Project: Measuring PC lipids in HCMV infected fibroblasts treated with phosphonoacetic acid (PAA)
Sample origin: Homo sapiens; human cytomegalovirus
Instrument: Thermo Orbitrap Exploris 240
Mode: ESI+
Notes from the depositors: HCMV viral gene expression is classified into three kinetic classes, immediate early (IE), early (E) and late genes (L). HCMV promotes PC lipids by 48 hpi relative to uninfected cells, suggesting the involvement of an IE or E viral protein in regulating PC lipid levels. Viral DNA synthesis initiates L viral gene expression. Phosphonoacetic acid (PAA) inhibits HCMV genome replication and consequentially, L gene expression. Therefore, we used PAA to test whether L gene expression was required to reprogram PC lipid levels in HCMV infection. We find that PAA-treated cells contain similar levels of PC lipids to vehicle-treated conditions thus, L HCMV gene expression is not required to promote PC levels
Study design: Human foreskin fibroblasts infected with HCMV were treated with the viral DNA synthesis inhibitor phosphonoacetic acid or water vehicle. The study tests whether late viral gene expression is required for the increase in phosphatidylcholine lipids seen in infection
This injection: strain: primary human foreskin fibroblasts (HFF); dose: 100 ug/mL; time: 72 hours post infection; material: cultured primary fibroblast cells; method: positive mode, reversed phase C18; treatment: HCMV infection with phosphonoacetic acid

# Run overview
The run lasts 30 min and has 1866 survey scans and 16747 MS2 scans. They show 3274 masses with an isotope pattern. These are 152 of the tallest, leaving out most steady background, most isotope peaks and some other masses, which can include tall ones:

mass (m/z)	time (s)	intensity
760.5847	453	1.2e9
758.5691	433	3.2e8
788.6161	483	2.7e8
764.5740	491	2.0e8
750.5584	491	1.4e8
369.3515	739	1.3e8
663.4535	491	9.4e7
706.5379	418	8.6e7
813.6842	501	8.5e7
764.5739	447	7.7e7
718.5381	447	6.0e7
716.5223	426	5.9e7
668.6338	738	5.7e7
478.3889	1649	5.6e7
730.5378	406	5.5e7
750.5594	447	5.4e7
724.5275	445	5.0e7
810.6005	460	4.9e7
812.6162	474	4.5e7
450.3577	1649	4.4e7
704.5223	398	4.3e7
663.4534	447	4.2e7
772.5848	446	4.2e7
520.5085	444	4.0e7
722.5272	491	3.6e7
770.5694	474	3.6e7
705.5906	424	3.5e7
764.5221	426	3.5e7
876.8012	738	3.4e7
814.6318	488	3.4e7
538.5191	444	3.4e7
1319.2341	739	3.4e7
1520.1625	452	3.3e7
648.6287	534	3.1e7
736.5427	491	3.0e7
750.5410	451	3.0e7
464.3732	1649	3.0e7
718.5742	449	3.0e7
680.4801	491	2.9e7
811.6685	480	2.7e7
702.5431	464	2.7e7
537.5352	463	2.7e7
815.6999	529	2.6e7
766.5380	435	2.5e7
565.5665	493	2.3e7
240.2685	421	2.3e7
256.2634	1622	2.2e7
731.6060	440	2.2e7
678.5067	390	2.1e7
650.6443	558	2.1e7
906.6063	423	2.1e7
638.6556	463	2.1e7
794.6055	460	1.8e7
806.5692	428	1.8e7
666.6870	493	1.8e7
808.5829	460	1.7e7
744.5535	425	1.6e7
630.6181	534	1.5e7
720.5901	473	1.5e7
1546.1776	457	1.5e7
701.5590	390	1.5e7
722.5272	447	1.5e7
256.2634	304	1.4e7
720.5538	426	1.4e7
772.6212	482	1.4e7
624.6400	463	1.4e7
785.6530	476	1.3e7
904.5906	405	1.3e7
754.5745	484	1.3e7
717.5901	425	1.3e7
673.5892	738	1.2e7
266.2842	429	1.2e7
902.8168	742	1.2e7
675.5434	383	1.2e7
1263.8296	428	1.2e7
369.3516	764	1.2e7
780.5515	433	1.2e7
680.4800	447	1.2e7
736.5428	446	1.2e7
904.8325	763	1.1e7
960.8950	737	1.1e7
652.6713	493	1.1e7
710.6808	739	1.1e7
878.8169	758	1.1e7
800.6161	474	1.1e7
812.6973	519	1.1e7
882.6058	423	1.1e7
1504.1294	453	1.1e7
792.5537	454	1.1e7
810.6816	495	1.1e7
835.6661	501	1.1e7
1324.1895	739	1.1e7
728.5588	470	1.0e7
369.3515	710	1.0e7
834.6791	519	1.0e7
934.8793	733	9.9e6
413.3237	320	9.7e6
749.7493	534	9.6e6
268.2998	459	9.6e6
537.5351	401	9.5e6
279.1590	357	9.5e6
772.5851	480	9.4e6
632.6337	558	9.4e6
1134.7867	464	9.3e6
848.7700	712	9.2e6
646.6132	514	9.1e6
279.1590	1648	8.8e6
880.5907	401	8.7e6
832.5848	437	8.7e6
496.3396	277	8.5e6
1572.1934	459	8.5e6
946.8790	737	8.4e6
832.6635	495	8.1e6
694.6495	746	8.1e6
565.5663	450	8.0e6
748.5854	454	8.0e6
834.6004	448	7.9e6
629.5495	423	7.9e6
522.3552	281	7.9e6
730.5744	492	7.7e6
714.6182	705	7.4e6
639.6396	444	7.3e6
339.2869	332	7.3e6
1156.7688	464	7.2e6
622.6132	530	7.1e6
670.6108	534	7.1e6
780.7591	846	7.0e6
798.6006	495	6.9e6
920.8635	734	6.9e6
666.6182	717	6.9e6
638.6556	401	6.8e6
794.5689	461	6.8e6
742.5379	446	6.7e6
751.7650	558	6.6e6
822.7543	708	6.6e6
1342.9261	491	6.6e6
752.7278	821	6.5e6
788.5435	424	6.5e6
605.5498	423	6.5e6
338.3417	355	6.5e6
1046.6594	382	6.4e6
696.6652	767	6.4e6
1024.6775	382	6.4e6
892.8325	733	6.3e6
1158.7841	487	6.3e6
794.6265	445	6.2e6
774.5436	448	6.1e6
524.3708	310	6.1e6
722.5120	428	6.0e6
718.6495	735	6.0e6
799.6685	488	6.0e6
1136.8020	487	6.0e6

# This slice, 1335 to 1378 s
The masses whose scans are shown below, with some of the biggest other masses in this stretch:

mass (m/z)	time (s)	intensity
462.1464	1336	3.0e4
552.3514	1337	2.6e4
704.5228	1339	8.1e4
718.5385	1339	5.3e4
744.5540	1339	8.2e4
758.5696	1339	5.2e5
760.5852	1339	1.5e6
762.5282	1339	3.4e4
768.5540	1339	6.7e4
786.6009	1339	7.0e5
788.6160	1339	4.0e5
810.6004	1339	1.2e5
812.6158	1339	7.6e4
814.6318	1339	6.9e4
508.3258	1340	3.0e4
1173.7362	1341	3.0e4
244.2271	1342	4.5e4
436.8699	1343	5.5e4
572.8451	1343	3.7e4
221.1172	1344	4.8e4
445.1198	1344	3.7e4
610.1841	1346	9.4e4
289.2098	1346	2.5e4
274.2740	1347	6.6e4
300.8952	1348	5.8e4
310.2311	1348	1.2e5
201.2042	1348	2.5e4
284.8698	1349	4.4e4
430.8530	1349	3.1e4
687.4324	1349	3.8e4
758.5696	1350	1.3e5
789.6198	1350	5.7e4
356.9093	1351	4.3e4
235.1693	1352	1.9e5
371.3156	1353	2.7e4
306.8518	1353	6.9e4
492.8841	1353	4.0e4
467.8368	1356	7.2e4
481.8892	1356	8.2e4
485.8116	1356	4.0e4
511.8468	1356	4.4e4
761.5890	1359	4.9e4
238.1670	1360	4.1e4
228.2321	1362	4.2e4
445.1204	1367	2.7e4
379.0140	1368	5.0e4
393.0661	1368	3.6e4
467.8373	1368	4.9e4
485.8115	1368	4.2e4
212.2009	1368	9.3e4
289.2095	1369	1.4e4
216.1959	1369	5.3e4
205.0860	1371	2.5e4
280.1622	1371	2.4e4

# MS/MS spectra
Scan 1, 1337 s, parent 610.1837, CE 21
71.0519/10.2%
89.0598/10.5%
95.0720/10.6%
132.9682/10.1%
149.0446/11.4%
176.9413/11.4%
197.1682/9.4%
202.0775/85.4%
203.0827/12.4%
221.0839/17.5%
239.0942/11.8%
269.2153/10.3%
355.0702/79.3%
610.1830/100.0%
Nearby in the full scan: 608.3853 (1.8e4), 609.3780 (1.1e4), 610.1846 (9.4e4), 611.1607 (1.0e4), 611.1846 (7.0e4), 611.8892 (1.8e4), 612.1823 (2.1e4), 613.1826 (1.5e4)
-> Likely siloxane background ion. Estimated probability 0.95.

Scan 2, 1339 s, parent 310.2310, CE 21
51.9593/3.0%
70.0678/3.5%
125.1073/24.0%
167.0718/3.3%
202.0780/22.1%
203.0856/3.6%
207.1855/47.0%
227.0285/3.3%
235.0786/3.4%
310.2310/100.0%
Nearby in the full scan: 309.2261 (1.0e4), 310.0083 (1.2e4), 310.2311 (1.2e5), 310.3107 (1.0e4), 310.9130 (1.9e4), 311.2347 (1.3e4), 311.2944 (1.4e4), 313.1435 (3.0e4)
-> Tentatively N,N'-dicyclohexylthiomorpholine-4-carboximidamide, C1CCC(N=C(NC2CCCCC2)N2CCSCC2)CC1 (C17H31N3S, [M+H]+). A better scan would help confirm this. Estimated probability 0.52.
Fragment ions:
  310.2310 precursor
  207.1855 C13H23N2+
  125.1073 C7H13N2+
Ranked candidates for C17H31N3S [M+H]+:
  52% N,N'-dicyclohexylthiomorpholine-4-carboximidamide, C1CCC(N=C(NC2CCCCC2)N2CCSCC2)CC1
  48% none of these

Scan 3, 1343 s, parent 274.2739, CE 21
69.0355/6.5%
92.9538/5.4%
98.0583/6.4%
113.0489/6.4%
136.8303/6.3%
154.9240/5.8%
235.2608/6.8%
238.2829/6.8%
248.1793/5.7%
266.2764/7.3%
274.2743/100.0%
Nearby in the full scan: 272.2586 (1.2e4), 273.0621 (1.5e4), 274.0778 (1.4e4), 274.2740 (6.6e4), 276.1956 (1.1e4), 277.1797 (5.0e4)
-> Tentative composition C16H36NO2+.

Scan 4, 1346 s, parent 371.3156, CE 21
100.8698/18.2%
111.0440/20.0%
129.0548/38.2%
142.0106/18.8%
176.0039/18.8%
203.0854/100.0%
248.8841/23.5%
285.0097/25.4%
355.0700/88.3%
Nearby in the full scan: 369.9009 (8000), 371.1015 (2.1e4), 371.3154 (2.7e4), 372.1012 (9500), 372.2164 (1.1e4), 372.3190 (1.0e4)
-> Likely siloxane background ion. A better scan would help confirm this. Estimated probability 0.93.

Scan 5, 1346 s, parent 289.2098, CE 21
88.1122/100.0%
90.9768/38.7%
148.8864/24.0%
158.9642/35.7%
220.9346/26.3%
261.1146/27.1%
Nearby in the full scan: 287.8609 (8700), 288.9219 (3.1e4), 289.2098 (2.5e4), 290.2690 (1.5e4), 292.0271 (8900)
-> Likely inorganic or metal-containing ion. Estimated probability 0.80. The spectrum may be mixed.

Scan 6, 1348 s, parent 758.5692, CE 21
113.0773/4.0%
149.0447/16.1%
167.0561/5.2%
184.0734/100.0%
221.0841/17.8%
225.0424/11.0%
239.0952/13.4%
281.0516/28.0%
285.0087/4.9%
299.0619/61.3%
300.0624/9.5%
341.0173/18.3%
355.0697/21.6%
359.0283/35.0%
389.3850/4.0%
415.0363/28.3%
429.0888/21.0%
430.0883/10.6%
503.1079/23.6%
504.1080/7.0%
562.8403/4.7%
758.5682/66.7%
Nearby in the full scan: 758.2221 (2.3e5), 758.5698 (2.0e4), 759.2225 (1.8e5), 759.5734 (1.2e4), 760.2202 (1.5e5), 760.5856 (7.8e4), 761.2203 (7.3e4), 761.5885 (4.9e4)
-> Unknown. The spectrum may be mixed.

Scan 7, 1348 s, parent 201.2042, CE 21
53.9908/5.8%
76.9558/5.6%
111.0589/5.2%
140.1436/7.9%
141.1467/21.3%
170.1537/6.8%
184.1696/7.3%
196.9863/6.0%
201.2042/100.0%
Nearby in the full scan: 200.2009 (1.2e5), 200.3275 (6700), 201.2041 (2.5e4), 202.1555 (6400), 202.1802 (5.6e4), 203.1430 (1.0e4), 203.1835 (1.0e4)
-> Ion formula C12H26NO+; adduct and structure open. What was isolated is the M+1 isotope of that ion.

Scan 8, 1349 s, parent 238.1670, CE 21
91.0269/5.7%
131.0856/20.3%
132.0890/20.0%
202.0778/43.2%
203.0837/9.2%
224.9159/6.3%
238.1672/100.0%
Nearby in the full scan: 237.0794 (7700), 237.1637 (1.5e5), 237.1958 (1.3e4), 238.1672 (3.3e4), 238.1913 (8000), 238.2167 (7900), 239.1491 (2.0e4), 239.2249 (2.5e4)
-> Ion formula C18H21+; adduct and structure open. What was isolated is the M+1 isotope of that ion.

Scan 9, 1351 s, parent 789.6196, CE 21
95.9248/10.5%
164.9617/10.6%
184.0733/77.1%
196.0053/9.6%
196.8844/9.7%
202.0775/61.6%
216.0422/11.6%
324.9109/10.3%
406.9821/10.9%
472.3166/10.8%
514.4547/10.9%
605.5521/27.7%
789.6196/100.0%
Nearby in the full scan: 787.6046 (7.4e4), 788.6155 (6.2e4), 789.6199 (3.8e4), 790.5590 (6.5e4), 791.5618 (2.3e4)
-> Likely the lipid PC 36:1 (C44H86NO8P, [M+H]+). What was isolated is the M+1 isotope of that ion. Estimated probability 0.75.

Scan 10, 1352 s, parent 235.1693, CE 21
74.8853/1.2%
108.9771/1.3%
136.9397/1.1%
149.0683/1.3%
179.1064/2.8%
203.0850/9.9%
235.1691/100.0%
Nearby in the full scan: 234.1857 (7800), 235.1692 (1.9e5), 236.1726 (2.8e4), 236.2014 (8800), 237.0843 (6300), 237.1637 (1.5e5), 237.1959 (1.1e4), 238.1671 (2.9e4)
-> Tentative composition C15H23O2+. A better scan would help confirm this.

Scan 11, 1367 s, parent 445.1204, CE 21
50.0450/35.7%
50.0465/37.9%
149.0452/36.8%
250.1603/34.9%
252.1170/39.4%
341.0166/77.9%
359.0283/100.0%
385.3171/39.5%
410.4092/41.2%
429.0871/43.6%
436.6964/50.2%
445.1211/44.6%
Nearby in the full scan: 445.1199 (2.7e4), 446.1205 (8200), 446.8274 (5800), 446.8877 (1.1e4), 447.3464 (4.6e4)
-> Likely siloxane background ion. A better scan would help confirm this. Estimated probability 0.93.

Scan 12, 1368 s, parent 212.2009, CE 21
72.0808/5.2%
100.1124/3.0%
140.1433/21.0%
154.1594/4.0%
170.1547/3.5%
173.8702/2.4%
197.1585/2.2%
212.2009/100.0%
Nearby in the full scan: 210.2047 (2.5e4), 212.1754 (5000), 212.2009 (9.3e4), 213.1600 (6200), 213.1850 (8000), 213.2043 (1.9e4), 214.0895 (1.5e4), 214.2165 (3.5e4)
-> Ion formula C13H26NO+; adduct and structure open. Estimated probability 0.99.
Fragment ions:
  212.2009 precursor
  170.1547 C10H20NO+ (loss of C3H6)
  154.1594 C10H20N+ (loss of C3H6O)
  140.1433 C9H18N+ (loss of C4H8O)
  100.1124 C6H14N+
  72.0808 C4H10N+

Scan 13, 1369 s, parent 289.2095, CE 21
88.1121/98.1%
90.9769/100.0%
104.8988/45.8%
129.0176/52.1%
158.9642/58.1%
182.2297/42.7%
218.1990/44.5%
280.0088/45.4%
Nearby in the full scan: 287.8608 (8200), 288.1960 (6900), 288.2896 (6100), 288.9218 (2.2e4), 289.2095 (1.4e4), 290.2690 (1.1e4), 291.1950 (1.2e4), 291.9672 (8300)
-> Likely inorganic or metal-containing ion. A better scan would help confirm this. Estimated probability 0.78. The spectrum may be mixed.

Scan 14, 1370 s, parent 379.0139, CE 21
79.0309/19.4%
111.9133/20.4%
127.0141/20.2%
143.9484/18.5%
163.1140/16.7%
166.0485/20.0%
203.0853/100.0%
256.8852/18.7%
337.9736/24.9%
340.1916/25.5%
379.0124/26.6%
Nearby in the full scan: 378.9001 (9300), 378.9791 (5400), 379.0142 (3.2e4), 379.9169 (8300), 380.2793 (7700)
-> Likely inorganic or metal-containing ion. A better scan would help confirm this. Estimated probability 0.78.

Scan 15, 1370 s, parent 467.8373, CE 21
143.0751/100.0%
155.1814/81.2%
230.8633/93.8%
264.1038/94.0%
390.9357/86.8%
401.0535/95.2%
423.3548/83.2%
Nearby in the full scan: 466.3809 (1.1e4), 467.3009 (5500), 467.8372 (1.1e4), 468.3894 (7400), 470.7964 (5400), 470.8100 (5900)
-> Likely inorganic or metal-containing ion. A better scan would help confirm this. Estimated probability 0.78. The spectrum may be mixed.

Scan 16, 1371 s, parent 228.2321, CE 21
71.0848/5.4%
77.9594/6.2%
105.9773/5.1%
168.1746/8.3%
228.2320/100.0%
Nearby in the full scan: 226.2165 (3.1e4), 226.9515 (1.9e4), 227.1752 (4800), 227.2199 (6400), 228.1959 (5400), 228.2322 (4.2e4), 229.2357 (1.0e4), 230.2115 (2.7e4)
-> Ion formula C14H30NO+; adduct and structure open. Estimated probability 0.92.
Fragment ions:
  228.2320 precursor
  168.1746 C11H22N+ (loss of C3H8O)
  71.0848 C5H11+
Ranked candidates for C14H29NO [M+H]+:
  25% Tetradecanamide, CCCCCCCCCCCCCC(N)=O
  75% none of these

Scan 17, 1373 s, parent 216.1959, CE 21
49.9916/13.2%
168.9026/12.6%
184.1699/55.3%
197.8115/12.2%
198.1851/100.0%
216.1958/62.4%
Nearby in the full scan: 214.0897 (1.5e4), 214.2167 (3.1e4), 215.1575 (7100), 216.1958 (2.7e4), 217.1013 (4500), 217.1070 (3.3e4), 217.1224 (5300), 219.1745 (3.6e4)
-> Ion formula C12H26NO2+; adduct and structure open. Estimated probability 0.99.
Fragment ions:
  216.1958 precursor
  198.1851 C12H24NO+ (loss of H2O)
  184.1699 C11H22NO+ (loss of CH4O)

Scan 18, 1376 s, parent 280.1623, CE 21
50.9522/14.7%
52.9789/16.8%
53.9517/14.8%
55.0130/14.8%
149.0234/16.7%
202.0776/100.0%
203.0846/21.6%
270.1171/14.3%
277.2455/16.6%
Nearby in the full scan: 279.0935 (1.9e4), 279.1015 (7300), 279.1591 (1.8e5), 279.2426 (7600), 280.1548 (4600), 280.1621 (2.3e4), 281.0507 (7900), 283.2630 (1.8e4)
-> Ion formula C16H23O4+; adduct and structure open. What was isolated is the M+1 isotope of that ion.

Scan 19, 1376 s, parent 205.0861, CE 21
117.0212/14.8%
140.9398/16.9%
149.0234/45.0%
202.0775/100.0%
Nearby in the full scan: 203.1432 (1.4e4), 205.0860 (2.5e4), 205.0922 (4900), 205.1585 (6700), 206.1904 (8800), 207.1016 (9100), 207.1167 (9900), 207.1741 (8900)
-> Tentative composition C12H13O3+.

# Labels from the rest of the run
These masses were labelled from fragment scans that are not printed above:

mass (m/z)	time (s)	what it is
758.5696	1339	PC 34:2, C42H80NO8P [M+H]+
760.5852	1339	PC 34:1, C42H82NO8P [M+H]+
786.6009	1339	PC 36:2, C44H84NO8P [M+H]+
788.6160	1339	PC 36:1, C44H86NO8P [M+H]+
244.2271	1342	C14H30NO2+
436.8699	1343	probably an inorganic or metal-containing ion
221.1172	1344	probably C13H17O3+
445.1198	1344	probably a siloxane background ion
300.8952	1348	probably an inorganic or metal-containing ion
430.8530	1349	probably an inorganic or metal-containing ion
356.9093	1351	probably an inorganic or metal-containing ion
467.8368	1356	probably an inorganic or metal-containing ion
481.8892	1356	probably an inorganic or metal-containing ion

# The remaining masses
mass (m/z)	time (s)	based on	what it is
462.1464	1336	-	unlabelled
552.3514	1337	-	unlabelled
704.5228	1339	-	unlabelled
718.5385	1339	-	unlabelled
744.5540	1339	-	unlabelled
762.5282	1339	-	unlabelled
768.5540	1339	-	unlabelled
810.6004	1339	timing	probably [M+Na]+ of the molecule that gives 788.6160 (PC 36:1)
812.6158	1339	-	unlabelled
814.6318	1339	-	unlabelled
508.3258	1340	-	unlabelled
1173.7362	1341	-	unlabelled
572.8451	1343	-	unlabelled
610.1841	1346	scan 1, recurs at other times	probably a siloxane background ion (perhaps background, or a peak's tail)
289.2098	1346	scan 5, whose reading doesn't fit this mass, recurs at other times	unlabelled (perhaps background, or a peak's tail)
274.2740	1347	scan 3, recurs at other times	tentatively C16H36NO2+ (perhaps background, or a peak's tail)
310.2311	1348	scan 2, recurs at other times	tentatively N,N'-dicyclohexylthiomorpholine-4-carboximidamide, C17H31N3S [M+H]+ (perhaps background, or a peak's tail)
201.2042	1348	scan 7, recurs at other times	perhaps an isotope peak of C12H26NO+ (perhaps background, or a peak's tail)
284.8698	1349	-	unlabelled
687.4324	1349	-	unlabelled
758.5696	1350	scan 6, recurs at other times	unlabelled (perhaps background, or a peak's tail)
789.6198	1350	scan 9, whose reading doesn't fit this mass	unlabelled
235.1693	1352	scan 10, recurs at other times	tentatively C15H23O2+ (perhaps background, or a peak's tail)
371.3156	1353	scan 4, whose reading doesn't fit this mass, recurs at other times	unlabelled (perhaps background, or a peak's tail)
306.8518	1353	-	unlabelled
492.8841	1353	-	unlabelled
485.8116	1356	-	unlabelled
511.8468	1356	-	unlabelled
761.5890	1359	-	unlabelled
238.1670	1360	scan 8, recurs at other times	perhaps an isotope peak of C18H21+ (perhaps background, or a peak's tail)
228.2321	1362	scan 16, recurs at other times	C14H30NO+ (perhaps background, or a peak's tail)
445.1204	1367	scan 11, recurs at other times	probably a siloxane background ion (perhaps background, or a peak's tail)
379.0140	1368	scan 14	probably an inorganic or metal-containing ion
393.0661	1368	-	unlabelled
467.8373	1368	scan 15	probably an inorganic or metal-containing ion
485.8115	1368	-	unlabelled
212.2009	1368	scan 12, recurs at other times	C13H26NO+ (perhaps background, or a peak's tail)
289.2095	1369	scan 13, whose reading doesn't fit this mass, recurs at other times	unlabelled (perhaps background, or a peak's tail)
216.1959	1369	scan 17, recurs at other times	C12H26NO2+ (perhaps background, or a peak's tail)
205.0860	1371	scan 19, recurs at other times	tentatively C12H13O3+ (perhaps background, or a peak's tail)
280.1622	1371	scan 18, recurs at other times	perhaps an isotope peak of C16H23O4+ (perhaps background, or a peak's tail)

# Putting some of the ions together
- At 1339 s, 2 masses probably come from one molecule, PC 36:1 (C44H86NO8P): 788.6160 [M+H]+ and 810.6004 [M+Na]+.